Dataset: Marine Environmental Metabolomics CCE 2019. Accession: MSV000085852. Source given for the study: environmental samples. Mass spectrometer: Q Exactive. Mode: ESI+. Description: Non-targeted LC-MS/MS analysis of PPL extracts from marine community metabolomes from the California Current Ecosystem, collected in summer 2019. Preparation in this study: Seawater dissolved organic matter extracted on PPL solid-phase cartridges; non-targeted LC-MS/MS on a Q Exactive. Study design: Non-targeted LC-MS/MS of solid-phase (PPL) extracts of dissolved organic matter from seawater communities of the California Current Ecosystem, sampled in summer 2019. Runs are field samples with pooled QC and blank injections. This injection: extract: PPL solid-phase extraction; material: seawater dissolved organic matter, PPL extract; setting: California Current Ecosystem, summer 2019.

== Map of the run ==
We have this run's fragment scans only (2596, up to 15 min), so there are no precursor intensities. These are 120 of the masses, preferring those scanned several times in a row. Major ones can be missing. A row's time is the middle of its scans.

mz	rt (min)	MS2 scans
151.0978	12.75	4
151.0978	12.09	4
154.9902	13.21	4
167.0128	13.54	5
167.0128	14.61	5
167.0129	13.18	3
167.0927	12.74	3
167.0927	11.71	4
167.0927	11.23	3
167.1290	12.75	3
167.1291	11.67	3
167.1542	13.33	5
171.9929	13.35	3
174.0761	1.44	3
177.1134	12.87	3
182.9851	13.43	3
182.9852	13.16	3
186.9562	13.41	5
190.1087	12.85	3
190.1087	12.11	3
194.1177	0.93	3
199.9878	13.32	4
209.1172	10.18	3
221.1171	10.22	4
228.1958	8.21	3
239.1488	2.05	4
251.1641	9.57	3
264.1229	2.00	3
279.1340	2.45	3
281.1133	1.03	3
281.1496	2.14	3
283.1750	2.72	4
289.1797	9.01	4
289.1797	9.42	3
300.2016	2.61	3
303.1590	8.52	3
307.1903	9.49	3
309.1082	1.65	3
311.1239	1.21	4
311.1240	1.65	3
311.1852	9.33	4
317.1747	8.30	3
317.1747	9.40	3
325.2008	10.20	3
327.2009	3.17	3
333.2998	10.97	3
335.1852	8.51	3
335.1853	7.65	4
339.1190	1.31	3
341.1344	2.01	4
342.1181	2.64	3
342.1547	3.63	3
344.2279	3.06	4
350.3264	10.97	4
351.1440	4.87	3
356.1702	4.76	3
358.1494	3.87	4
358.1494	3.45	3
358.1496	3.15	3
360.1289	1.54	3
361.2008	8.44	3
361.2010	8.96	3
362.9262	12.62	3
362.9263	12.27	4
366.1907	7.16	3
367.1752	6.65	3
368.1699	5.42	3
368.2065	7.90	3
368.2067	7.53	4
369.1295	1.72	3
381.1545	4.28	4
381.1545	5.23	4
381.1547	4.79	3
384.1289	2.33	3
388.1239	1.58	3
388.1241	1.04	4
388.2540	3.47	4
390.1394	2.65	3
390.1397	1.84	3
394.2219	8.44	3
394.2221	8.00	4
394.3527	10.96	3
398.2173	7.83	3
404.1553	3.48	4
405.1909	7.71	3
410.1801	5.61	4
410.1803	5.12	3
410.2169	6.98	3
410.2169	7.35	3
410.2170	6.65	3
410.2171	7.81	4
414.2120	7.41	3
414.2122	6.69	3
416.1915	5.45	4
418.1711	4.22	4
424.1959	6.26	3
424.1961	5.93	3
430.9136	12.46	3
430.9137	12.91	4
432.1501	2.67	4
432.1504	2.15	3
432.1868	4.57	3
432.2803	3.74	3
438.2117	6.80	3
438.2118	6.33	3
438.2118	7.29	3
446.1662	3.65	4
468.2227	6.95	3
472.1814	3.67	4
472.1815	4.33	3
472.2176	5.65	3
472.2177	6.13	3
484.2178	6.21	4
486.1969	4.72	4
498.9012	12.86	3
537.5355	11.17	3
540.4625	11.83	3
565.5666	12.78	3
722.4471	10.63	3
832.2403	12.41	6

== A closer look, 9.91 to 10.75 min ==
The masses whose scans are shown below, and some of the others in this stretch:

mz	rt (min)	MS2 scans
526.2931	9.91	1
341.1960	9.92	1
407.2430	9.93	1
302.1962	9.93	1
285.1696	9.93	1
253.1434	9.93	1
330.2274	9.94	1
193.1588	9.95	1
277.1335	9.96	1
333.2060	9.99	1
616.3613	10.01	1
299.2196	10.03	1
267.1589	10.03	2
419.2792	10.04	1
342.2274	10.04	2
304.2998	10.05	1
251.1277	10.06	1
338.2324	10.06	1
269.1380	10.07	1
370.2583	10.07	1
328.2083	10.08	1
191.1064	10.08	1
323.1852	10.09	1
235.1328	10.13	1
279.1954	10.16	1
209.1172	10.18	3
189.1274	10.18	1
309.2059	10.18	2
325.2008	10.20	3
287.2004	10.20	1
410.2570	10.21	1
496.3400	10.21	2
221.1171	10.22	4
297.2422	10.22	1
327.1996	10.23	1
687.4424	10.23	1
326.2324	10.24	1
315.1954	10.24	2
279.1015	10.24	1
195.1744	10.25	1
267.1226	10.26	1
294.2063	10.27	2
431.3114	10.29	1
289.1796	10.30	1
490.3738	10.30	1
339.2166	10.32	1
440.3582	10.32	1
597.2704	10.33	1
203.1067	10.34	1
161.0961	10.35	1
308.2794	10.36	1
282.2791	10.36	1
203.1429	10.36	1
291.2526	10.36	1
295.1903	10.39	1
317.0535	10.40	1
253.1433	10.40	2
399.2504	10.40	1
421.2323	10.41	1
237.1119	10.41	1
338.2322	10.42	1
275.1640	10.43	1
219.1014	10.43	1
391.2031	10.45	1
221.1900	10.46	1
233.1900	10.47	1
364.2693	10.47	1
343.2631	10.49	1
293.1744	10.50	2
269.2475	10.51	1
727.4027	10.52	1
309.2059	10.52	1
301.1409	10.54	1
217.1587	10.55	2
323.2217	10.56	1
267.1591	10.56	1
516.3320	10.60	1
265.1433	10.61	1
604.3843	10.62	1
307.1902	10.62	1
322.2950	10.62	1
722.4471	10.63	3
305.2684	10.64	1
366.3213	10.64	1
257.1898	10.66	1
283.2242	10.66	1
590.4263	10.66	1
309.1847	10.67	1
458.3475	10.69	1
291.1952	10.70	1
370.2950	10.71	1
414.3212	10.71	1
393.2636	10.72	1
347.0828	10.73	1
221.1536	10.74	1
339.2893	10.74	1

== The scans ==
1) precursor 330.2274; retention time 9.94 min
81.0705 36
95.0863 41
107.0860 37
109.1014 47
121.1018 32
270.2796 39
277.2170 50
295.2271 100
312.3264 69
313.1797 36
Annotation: The ion is C17H32NO5+.
Assigned peaks:
121.1018 = C9H13+
109.1014 = C8H13+
107.0860 = C8H11+
95.0863 = C7H11+
81.0705 = C6H9+

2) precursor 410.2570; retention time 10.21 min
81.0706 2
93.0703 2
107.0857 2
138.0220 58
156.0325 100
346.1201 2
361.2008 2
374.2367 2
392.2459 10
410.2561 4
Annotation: Ion C19H40NO6S+, likely [M+H]+ of C19H39NO6S; structure open.
Assigned peaks:
410.2561 = C19H40NO6S+ precursor
156.0325 = C3H10NO4S+
138.0220 = C3H8NO3S+

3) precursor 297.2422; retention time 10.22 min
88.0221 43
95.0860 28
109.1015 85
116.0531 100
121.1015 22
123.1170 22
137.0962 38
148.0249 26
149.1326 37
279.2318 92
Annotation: Ion C18H33O3+, likely [M+H]+ of C18H32O3; structure open.
Assigned peaks:
149.1326 = C11H17+
137.0962 = C9H13O+
123.1170 = C9H15+
121.1015 = C9H13+
109.1015 = C8H13+
95.0860 = C7H11+

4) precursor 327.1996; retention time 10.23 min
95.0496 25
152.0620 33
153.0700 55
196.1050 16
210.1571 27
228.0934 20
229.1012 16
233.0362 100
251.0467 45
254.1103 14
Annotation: Best ion formula, uncertain: C17H28NO5+. The selected precursor is its M+1 isotope peak.

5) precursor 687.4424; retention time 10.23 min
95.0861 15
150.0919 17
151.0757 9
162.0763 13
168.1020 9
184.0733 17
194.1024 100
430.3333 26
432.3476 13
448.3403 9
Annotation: By mass alone: 150.0919 C9H12NO+, 95.0861 C7H11+. Ranked ion formulas (unconfirmed): C35H63N2O11+ 0.42.

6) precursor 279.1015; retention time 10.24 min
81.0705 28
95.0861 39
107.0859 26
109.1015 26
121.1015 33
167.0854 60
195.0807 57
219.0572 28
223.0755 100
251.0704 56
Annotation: Mass differences fit C2H4 to 251.0704. By mass alone: 121.1015 C9H13+, 109.1015 C8H13+, 107.0859 C8H11+, 95.0861 C7H11+, 81.0705 C6H9+. Ranked ion formulas (unconfirmed): C10H19N2O5S+ 0.08.

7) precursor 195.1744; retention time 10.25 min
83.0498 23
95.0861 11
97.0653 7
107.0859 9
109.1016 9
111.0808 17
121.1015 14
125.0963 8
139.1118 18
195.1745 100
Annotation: Ion C13H23O+, likely [M+H]+ of C13H22O; structure open.
Assigned peaks:
195.1745 = C13H23O+ precursor
139.1118 = C9H15O+ loss of C4H8
125.0963 = C8H13O+ loss of C5H10
121.1015 = C9H13+ loss of C4H10O
111.0808 = C7H11O+ loss of C6H12
109.1016 = C8H13+ loss of C5H10O
107.0859 = C8H11+ loss of C5H12O
97.0653 = C6H9O+ loss of C7H14
95.0861 = C7H11+
83.0498 = C5H7O+

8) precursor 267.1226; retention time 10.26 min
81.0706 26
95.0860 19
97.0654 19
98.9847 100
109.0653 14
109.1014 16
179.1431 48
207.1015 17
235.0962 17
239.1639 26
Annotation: Best ion formula, uncertain: C14H19O5+.
Assigned peaks:
207.1015 = C12H15O3+ loss of C2H4O2
179.1431 = C12H19O+ loss of C2O4
109.1014 = C8H13+
109.0653 = C7H9O+
97.0654 = C6H9O+
95.0860 = C7H11+
81.0706 = C6H9+

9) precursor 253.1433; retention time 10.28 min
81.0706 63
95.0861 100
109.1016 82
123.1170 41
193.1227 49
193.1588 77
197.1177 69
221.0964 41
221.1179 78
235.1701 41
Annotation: Ion C14H21O4+, likely [M+H]+ of C14H20O4; structure open.
Assigned peaks:
221.1179 = C13H17O3+ loss of CH4O
197.1177 = C11H17O3+ loss of C3H4O
193.1227 = C12H17O2+ loss of C2H4O2
123.1170 = C9H15+
109.1016 = C8H13+
95.0861 = C7H11+
81.0706 = C6H9+

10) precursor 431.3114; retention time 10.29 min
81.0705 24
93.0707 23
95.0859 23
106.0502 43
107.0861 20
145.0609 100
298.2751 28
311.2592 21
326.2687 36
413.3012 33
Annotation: Ion C22H43N2O6+, likely [M+H]+ of C22H42N2O6; structure open. Class: Carboxylic acids and derivatives.
Assigned peaks:
413.3012 = C22H41N2O5+ loss of H2O
311.2592 = C19H35O3+
298.2751 = C18H36NO2+
145.0609 = C5H9N2O3+
107.0861 = C8H11+
106.0502 = C3H8NO3+
95.0859 = C7H11+
93.0707 = C7H9+
81.0705 = C6H9+

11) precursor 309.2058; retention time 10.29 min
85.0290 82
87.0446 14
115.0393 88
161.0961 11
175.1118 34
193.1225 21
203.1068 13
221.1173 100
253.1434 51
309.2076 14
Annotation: Ion C18H29O4+, likely [M+H]+ of C18H28O4; structure open.
Assigned peaks:
309.2076 = C18H29O4+ precursor
253.1434 = C14H21O4+ loss of C4H8
221.1173 = C13H17O3+ loss of C5H12O
193.1225 = C12H17O2+
175.1118 = C12H15O+
161.0961 = C11H13O+
115.0393 = C5H7O3+
87.0446 = C4H7O2+
85.0290 = C4H5O2+

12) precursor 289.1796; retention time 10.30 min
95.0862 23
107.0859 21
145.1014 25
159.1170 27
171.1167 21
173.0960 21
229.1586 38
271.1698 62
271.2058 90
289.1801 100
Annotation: The ion is C18H25O3+.
Assigned peaks:
289.1801 = C18H25O3+ precursor
271.1698 = C18H23O2+ loss of H2O
229.1586 = C16H21O+ loss of C2H4O2
171.1167 = C13H15+
159.1170 = C12H15+
107.0859 = C8H11+
95.0862 = C7H11+

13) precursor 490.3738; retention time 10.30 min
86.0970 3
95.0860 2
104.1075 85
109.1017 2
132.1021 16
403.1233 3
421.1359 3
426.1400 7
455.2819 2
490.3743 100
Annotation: Likely LDGCC 16:0, CCCCCCCCCCCCCCCC(=O)OCC(O)COC(OCC[N+](C)(C)C)C(=O)[O-] or a close isomer (C26H51NO7, [M+H]+).
Assigned peaks:
490.3743 = C26H52NO7+ precursor
132.1021 = C6H14NO2+
104.1075 = C5H14NO+

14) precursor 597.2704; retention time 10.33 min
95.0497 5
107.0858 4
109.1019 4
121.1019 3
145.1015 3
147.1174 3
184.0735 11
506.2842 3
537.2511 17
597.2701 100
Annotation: Mass differences fit C2H4O2 to 537.2511. By mass alone: 147.1174 C11H15+, 121.1019 C9H13+, 109.1019 C8H13+, 107.0858 C8H11+, 95.0497 C6H7O+. Ranked ion formulas (unconfirmed): C33H41O10+ 0.33.

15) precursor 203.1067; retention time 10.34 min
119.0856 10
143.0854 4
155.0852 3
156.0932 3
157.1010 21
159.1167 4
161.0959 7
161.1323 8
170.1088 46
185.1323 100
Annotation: The ion is C13H15O2+.

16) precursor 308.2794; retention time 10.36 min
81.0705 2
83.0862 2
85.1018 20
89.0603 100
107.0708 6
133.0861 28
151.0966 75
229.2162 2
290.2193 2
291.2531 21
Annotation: Tentatively 2-[2-(2-decoxyethoxy)ethoxy]ethanol, CCCCCCCCCCOCCOCCOCCO or a related isomer (C16H34O4, [M+NH4]+). Class: Organooxygen compounds.
Assigned peaks:
151.0966 = C6H15O4+
107.0708 = C4H11O3+
85.1018 = C6H13+

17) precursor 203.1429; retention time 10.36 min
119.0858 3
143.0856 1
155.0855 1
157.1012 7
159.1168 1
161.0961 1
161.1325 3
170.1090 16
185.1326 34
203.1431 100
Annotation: Ion C14H19O+, likely [M+H]+ of C14H18O; structure open.
Assigned peaks:
203.1431 = C14H19O+ precursor
185.1326 = C14H17+ loss of H2O
170.1090 = C13H14+•
161.1325 = C12H17+ loss of C2H2O
161.0961 = C11H13O+ loss of C3H6
157.1012 = C12H13+ loss of C2H6O
143.0856 = C11H11+ loss of C3H8O
119.0858 = C9H11+ loss of C5H8O

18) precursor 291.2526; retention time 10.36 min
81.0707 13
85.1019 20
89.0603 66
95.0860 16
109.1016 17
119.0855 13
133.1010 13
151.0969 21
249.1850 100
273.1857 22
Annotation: Appears at about the same time as scan 16, and together they fit one molecule, C16H34O4, as [M+NH4]+ there and [M+H]+ here. The ion is then C16H35O4+.
Assigned peaks:
151.0969 = C6H15O4+
133.1010 = C10H13+
119.0855 = C9H11+
109.1016 = C8H13+
95.0860 = C7H11+
85.1019 = C6H13+
81.0707 = C6H9+

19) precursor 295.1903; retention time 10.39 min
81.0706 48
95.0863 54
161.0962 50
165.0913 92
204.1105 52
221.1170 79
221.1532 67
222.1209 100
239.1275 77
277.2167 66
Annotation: Ion C17H27O4+, likely [M+H]+ of C17H26O4; structure open.
Assigned peaks:
165.0913 = C10H13O2+
161.0962 = C11H13O+
95.0863 = C7H11+
81.0706 = C6H9+

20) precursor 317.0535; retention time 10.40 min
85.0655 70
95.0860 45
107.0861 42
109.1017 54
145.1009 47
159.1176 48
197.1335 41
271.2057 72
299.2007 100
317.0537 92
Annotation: By mass alone: 109.1017 C8H13+, 107.0861 C8H11+, 95.0860 C7H11+, 85.0655 C5H9O+.

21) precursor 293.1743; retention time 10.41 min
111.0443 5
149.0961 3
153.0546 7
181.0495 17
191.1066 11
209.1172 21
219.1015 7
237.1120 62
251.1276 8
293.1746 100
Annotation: Ion C17H25O4+, likely [M+H]+ of C17H24O4; structure open.

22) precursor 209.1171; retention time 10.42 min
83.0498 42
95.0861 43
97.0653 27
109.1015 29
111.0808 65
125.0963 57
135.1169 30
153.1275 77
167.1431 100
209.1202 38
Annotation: The ion is C12H17O3+.
Assigned peaks:
209.1202 = C12H17O3+ precursor
153.1275 = C10H17O+ loss of C2O2
135.1169 = C10H15+ loss of C2H2O3
125.0963 = C8H13O+ loss of C4H4O2
111.0808 = C7H11O+ loss of C5H6O2
109.1015 = C8H13+
97.0653 = C6H9O+
95.0861 = C7H11+
83.0498 = C5H7O+

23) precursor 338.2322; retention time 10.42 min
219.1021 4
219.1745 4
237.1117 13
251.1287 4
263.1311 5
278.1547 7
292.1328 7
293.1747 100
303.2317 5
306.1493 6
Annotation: Best ion formula, uncertain: C19H32NO4+. This scan alone may not settle the call.

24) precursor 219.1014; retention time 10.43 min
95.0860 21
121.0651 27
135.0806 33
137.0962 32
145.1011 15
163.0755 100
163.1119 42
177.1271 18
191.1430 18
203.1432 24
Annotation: The ion is C13H15O3+.
Assigned peaks:
163.1119 = C11H15O+ loss of C2O2
163.0755 = C10H11O2+ loss of C3H4O
137.0962 = C9H13O+ loss of C4H2O2
135.0806 = C9H11O+ loss of C4H4O2
121.0651 = C8H9O+ loss of C5H6O2
95.0860 = C7H11+

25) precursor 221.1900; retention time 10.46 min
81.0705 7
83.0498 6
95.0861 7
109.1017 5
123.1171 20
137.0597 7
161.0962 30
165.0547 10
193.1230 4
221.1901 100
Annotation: Ion C15H25O+, likely [M+H]+ of C15H24O; structure open.
Assigned peaks:
221.1901 = C15H25O+ precursor
123.1171 = C9H15+ loss of C6H10O
109.1017 = C8H13+
95.0861 = C7H11+
83.0498 = C5H7O+
81.0705 = C6H9+

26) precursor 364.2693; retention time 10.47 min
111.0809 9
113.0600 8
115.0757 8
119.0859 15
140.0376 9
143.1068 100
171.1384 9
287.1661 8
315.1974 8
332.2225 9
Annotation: Ion C18H38NO6+, likely [M+NH4]+ of C18H34O6; structure open.
Assigned peaks:
171.1384 = C10H19O2+
143.1068 = C8H15O2+
119.0859 = C9H11+
115.0757 = C6H11O2+
113.0600 = C6H9O2+
111.0809 = C7H11O+

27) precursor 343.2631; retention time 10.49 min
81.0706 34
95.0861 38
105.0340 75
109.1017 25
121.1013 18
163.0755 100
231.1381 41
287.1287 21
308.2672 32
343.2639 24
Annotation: The ion is C23H35O2+.
Assigned peaks:
343.2639 = C23H35O2+ precursor
231.1381 = C15H19O2+
163.0755 = C10H11O2+
121.1013 = C9H13+
109.1017 = C8H13+
105.0340 = C7H5O+
95.0861 = C7H11+
81.0706 = C6H9+

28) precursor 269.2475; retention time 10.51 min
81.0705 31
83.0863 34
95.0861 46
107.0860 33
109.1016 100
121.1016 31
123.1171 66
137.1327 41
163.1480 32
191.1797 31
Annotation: Ion C17H33O2+, likely [M+H]+ of C17H32O2; structure open.
Assigned peaks:
191.1797 = C14H23+
137.1327 = C10H17+
123.1171 = C9H15+
121.1016 = C9H13+
109.1016 = C8H13+
107.0860 = C8H11+
95.0861 = C7H11+
83.0863 = C6H11+
81.0705 = C6H9+
Chance of each structure for C17H32O2 [M+H]+:
CC(O)CC1C(C)(O)CCC2C(C)(C)CCCC21C (0.12)
CC1CC(C)(C)C2CCC(C)(O)C(CCO)C2(C)C1 (0.03)
not listed (0.85)

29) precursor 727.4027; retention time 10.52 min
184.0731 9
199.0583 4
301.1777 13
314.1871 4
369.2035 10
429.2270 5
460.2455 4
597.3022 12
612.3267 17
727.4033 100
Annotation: Not annotated.

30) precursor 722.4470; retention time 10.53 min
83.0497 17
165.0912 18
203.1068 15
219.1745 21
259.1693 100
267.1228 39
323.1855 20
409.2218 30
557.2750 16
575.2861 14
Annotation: Best ion formula, uncertain: C39H64NO11+. This ion alone may not settle the call.
Assigned peaks:
323.1855 = C18H27O5+
267.1228 = C14H19O5+
259.1693 = C17H23O2+
219.1745 = C15H23O+
203.1068 = C13H15O2+
165.0912 = C10H13O2+
83.0497 = C5H7O+

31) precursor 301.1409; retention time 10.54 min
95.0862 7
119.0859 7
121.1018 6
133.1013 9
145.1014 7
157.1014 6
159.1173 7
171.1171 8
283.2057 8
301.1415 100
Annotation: Ion C16H22NaO4+, likely [M+Na]+ of C16H22O4; structure open.
Assigned peaks:
301.1415 = C16H22NaO4+ precursor
171.1171 = C13H15+
159.1173 = C12H15+
157.1014 = C12H13+
133.1013 = C10H13+
121.1018 = C9H13+
119.0859 = C9H11+
95.0862 = C7H11+

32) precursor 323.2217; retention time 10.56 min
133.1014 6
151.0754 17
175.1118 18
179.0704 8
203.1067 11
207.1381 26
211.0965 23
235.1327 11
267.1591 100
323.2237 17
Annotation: Ion C19H31O4+, likely [M+H]+ of C19H30O4; structure open.
Assigned peaks:
323.2237 = C19H31O4+ precursor
267.1591 = C15H23O4+ loss of C4H8
211.0965 = C11H15O4+
207.1381 = C13H19O2+
179.0704 = C10H11O3+
175.1118 = C12H15O+
151.0754 = C9H11O2+
133.1014 = C10H13+

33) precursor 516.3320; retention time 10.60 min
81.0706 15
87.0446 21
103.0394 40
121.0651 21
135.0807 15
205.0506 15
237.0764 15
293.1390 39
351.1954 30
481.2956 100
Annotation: Ion C30H46NO6+, likely [M+NH4]+ of C30H42O6; structure open. Class: Benzene and substituted derivatives.
Assigned peaks:
481.2956 = C30H41O5+ loss of H2O + NH3
293.1390 = C16H21O5+
237.0764 = C12H13O5+
205.0506 = C11H9O4+
135.0807 = C9H11O+
121.0651 = C8H9O+
103.0394 = C4H7O3+
87.0446 = C4H7O2+
81.0706 = C6H9+

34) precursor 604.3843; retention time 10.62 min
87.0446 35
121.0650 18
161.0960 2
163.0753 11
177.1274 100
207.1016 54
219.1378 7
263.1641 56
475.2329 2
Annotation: [M+NH4]+ of C34H50O8, probably Cc1cc(CCC(=O)OCCOCCOCCOC(=O)CCc2cc(C)c(O)c(C(C)(C)C)c2)cc(C(C)(C)C)c1O. Class: Benzene and substituted derivatives.
Assigned peaks:
219.1378 = C14H19O2+ (*C(=O)CCc1cc(C)c(O)c(C(C)(C)C)c1)
207.1016 = C12H15O3+
177.1274 = C12H17O+ (*Cc1cc(C)c(O)c(C(C)(C)C)c1)
163.0753 = C10H11O2+
121.0650 = C8H9O+
87.0446 = C4H7O2+
Chance of each structure for C34H50O8 [M+NH4]+:
Cc1cc(CCC(=O)OCCOCCOCCOC(=O)CCc2cc(C)c(O)c(C(C)(C)C)c2)cc(C(C)(C)C)c1O (0.85)
not listed (0.15)

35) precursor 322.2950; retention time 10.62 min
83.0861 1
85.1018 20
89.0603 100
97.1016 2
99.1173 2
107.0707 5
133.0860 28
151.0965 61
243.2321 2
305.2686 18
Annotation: Tentatively 2-[2-(2-undecoxyethoxy)ethoxy]ethanol, CCCCCCCCCCCOCCOCCOCCO or a related isomer (C17H36O4, [M+NH4]+). Class: Organooxygen compounds.
Assigned peaks:
151.0965 = C6H15O4+
107.0707 = C4H11O3+
85.1018 = C6H13+

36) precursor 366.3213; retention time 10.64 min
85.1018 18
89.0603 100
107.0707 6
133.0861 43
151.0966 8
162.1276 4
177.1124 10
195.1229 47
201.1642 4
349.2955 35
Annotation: Tentatively 2-[2-[2-(2-undecoxyethoxy)ethoxy]ethoxy]ethanol, CCCCCCCCCCCOCCOCCOCCOCCO or a related isomer (C19H40O5, [M+NH4]+). Class: Organooxygen compounds.
Assigned peaks:
349.2955 = C19H41O5+ loss of NH3
195.1229 = C8H19O5+
151.0966 = C6H15O4+
107.0707 = C4H11O3+
85.1018 = C6H13+
Chance of each structure for C19H40O5 [M+NH4]+:
2-[2-[2-(2-undecoxyethoxy)ethoxy]ethoxy]ethanol, CCCCCCCCCCCOCCOCCOCCOCCO (0.27)
not listed (0.73)

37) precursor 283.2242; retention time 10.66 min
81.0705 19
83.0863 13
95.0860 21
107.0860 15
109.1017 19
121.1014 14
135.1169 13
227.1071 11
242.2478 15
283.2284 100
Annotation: Best ion formula, uncertain: C17H31O3+.
Assigned peaks:
283.2284 = C17H31O3+ precursor
135.1169 = C10H15+
121.1014 = C9H13+
109.1017 = C8H13+
107.0860 = C8H11+
95.0860 = C7H11+
83.0863 = C6H11+
81.0705 = C6H9+

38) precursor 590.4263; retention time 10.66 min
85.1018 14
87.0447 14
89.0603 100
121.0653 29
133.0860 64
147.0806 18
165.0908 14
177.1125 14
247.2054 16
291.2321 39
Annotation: Tentatively CCCCCCCCCc1ccc(OCCOCCOCCOCCOCCOCCOCCOCCO)cc1 or a related isomer (C31H56O9, [M+NH4]+). Class: Phenol ethers.
Assigned peaks:
291.2321 = C19H31O2+
165.0908 = C10H13O2+
147.0806 = C10H11O+
121.0653 = C8H9O+
87.0447 = C4H7O2+
85.1018 = C6H13+
Chance of each structure for C31H56O9 [M+NH4]+:
CCCCCCCCCc1ccc(OCCOCCOCCOCCOCCOCCOCCOCCO)cc1 (0.30)
CCCCCCC(C)(C)c1ccc(OCCOCCOCCOCCOCCOCCOCCOCCO)cc1 (0.20)
not listed (0.50)

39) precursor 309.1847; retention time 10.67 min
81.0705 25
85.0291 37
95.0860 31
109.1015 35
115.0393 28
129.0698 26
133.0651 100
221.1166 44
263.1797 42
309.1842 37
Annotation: The ion is C21H25O2+.
Assigned peaks:
309.1842 = C21H25O2+ precursor
263.1797 = C20H23+ loss of CH2O2
133.0651 = C9H9O+
129.0698 = C10H9+
109.1015 = C8H13+
95.0860 = C7H11+
85.0291 = C4H5O2+
81.0705 = C6H9+

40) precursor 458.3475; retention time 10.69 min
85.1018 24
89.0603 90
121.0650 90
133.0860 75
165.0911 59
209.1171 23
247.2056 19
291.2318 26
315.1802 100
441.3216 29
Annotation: The ion is C25H48NO6+. Class: Benzene and substituted derivatives.
Assigned peaks:
441.3216 = C25H45O6+ loss of NH3
209.1171 = C12H17O3+
165.0911 = C10H13O2+
121.0650 = C8H9O+
85.1018 = C6H13+

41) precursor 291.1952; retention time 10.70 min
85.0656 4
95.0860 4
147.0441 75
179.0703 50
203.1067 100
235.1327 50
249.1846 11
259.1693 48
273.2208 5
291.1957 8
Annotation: Tentatively COC(=O)C=Cc1cc(C(C)(C)C)c(O)c(C(C)(C)C)c1 (C18H26O3, [M+H]+). Class: Cinnamic acids and derivatives.
Assigned peaks:
291.1957 = C18H27O3+ precursor
259.1693 = C17H23O2+ loss of CH4O
203.1067 = C13H15O2+ loss of C5H12O
179.0703 = C10H11O3+
147.0441 = C9H7O2+
Chance of each structure for C18H26O3 [M+H]+:
COC(=O)C=Cc1cc(C(C)(C)C)c(O)c(C(C)(C)C)c1 (0.57)
COC(=O)C=Cc1cc(C(C)(C)C)cc(C(C)(C)C)c1O (0.09)
not listed (0.34)

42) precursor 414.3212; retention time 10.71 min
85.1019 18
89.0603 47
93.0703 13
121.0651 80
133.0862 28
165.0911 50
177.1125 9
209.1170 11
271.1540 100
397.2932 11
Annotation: The ion is C23H44NO5+.
Assigned peaks:
209.1170 = C12H17O3+
165.0911 = C10H13O2+
121.0651 = C8H9O+
93.0703 = C7H9+
85.1019 = C6H13+

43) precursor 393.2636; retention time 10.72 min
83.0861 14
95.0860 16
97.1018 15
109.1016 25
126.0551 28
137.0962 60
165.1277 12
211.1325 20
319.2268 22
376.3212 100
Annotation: Ion C23H37O5+, likely [M+H]+ of C23H36O5; structure open. This scan alone may not settle the call.
Assigned peaks:
165.1277 = C11H17O+
137.0962 = C9H13O+
109.1016 = C8H13+
97.1018 = C7H13+
95.0860 = C7H11+
83.0861 = C6H11+
Chance of each structure for C23H36O5 [M+H]+:
Viprostol, C=CC(O)(CC=CC1C(O)CC(=O)C1CC=CCCCC(=O)OC)CCCC (0.32)
COC(=O)CCCC(O)C(O)C=CC=CC=CC=CC1(O)CCCCCCC1 (0.08)
C=CCCCCCCCC=CC#CCCCC1(OC)CCC(CC(=O)O)OO1 (0.06)
COC(=O)CCC=CCCC1C(=O)CC(O)C1C=CCC(C)(O)CCC1CC1 (0.03)
not listed (0.51)

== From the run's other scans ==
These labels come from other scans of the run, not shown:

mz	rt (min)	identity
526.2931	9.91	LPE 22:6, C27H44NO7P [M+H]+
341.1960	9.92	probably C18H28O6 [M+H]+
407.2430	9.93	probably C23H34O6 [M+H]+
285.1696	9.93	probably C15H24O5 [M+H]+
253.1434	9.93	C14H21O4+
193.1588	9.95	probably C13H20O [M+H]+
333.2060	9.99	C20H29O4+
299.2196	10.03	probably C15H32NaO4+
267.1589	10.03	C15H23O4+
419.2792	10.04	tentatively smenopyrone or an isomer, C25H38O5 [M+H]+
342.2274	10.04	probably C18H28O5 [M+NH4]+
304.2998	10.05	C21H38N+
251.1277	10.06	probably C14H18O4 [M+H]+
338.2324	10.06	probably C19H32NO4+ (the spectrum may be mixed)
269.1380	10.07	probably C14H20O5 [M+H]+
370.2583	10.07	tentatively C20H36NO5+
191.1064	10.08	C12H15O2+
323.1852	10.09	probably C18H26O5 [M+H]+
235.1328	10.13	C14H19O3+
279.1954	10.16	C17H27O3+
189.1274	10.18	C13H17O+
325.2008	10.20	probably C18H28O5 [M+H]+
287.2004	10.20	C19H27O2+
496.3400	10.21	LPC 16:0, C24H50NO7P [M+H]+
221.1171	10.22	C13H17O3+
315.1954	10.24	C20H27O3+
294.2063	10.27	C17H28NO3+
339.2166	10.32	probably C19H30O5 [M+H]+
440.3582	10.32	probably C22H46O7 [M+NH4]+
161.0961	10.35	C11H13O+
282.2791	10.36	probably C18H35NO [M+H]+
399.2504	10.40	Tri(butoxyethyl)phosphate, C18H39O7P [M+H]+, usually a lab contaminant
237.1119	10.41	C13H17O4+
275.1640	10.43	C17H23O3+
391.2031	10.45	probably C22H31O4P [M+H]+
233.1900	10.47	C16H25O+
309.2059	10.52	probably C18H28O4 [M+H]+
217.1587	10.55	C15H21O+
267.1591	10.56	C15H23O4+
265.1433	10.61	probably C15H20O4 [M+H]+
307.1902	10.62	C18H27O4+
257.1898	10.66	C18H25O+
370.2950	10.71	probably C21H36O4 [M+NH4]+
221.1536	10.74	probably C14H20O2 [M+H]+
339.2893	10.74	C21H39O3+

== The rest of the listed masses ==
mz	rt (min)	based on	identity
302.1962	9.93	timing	probably [M+NH4]+ of the molecule that gives 285.1696 (C15H24O5)
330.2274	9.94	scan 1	C17H32NO5+
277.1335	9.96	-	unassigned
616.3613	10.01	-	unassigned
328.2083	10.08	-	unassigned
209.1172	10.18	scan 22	C12H17O3+
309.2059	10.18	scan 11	probably C18H28O4 [M+H]+
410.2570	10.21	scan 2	probably C19H39NO6S [M+H]+
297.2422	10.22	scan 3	probably C18H32O3 [M+H]+
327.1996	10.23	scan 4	perhaps an isotope peak of C17H28NO5+
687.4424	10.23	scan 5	unassigned
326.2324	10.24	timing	probably [M+NH4]+ of the molecule that gives 309.2059 (C18H28O4)
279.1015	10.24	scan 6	unassigned
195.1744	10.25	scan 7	probably C13H22O [M+H]+
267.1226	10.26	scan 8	tentatively C14H19O5+
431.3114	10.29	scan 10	probably C22H42N2O6 [M+H]+
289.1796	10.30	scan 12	C18H25O3+
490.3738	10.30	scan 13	likely LDGCC 16:0 or an isomer, C26H51NO7 [M+H]+
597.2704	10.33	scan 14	unassigned
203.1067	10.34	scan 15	probably C13H15O2+
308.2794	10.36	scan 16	tentatively 2-[2-(2-decoxyethoxy)ethoxy]ethanol or an isomer, C16H34O4 [M+NH4]+, usually a lab contaminant
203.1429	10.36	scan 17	probably C14H18O [M+H]+
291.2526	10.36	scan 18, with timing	probably [M+H]+ of the molecule that gives 308.2794 (tentatively 2-[2-(2-decoxyethoxy)ethoxy]ethanol or an isomer), usually a lab contaminant
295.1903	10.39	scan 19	probably C17H26O4 [M+H]+
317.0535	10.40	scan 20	unassigned
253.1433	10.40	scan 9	probably C14H20O4 [M+H]+
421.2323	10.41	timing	probably [M+Na]+ of the molecule that gives 399.2504 (Tri(butoxyethyl)phosphate), usually a lab contaminant
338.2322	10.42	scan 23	tentatively C19H32NO4+
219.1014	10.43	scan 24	C13H15O3+
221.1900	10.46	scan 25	probably C15H24O [M+H]+
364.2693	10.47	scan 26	probably C18H34O6 [M+NH4]+
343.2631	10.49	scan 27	C23H35O2+
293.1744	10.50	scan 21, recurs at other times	probably C17H24O4 [M+H]+ (perhaps background, or a peak's tail)
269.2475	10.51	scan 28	probably C17H32O2 [M+H]+
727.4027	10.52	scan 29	unassigned
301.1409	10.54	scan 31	probably C16H22O4 [M+Na]+
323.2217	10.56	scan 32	probably C19H30O4 [M+H]+
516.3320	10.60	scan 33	probably C30H42O6 [M+NH4]+
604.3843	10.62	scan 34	likely Cc1cc(CCC(=O)OCCOCCOCCOC(=O)CCc2cc(C)c(O)c(C(C)(C)C)c2)cc(C(C)(C)C)c1O, C34H50O8 [M+NH4]+, usually a lab contaminant
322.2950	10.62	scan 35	tentatively 2-[2-(2-undecoxyethoxy)ethoxy]ethanol or an isomer, C17H36O4 [M+NH4]+, usually a lab contaminant
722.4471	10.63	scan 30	tentatively C39H64NO11+
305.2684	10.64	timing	probably [M+H]+ of the molecule that gives 322.2950 (tentatively 2-[2-(2-undecoxyethoxy)ethoxy]ethanol or an isomer), usually a lab contaminant
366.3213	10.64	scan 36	tentatively 2-[2-[2-(2-undecoxyethoxy)ethoxy]ethoxy]ethanol or an isomer, C19H40O5 [M+NH4]+, usually a lab contaminant
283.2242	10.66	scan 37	tentatively C17H31O3+
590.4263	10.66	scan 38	tentatively CCCCCCCCCc1ccc(OCCOCCOCCOCCOCCOCCOCCOCCO)cc1 or an isomer, C31H56O9 [M+NH4]+, usually a lab contaminant
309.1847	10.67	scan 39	C21H25O2+
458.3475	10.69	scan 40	C25H48NO6+
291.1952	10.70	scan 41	tentatively COC(=O)C=Cc1cc(C(C)(C)C)c(O)c(C(C)(C)C)c1, C18H26O3 [M+H]+, usually a lab contaminant
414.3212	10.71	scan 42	C23H44NO5+
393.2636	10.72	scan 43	probably C23H36O5 [M+H]+
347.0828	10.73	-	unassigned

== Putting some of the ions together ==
- At 9.93 min, 2 masses probably come from one molecule, C15H24O5: 285.1696 [M+H]+ and 302.1962 [M+NH4]+.
- At 10.18 min, 2 masses probably come from one molecule, C18H28O4: 309.2059 [M+H]+ and 326.2324 [M+NH4]+.
- At 10.36 min, 2 masses probably come from one molecule, tentatively 2-[2-(2-decoxyethoxy)ethoxy]ethanol or an isomer (C16H34O4), usually a lab contaminant: 308.2794 [M+NH4]+ and 291.2526 [M+H]+.
- At 10.40 min, 2 masses probably come from one molecule, Tri(butoxyethyl)phosphate (C18H39O7P), usually a lab contaminant: 399.2504 [M+H]+ and 421.2323 [M+Na]+.
- At 10.62 min, 2 masses probably come from one molecule, tentatively 2-[2-(2-undecoxyethoxy)ethoxy]ethanol or an isomer (C17H36O4), usually a lab contaminant: 322.2950 [M+NH4]+ and 305.2684 [M+H]+.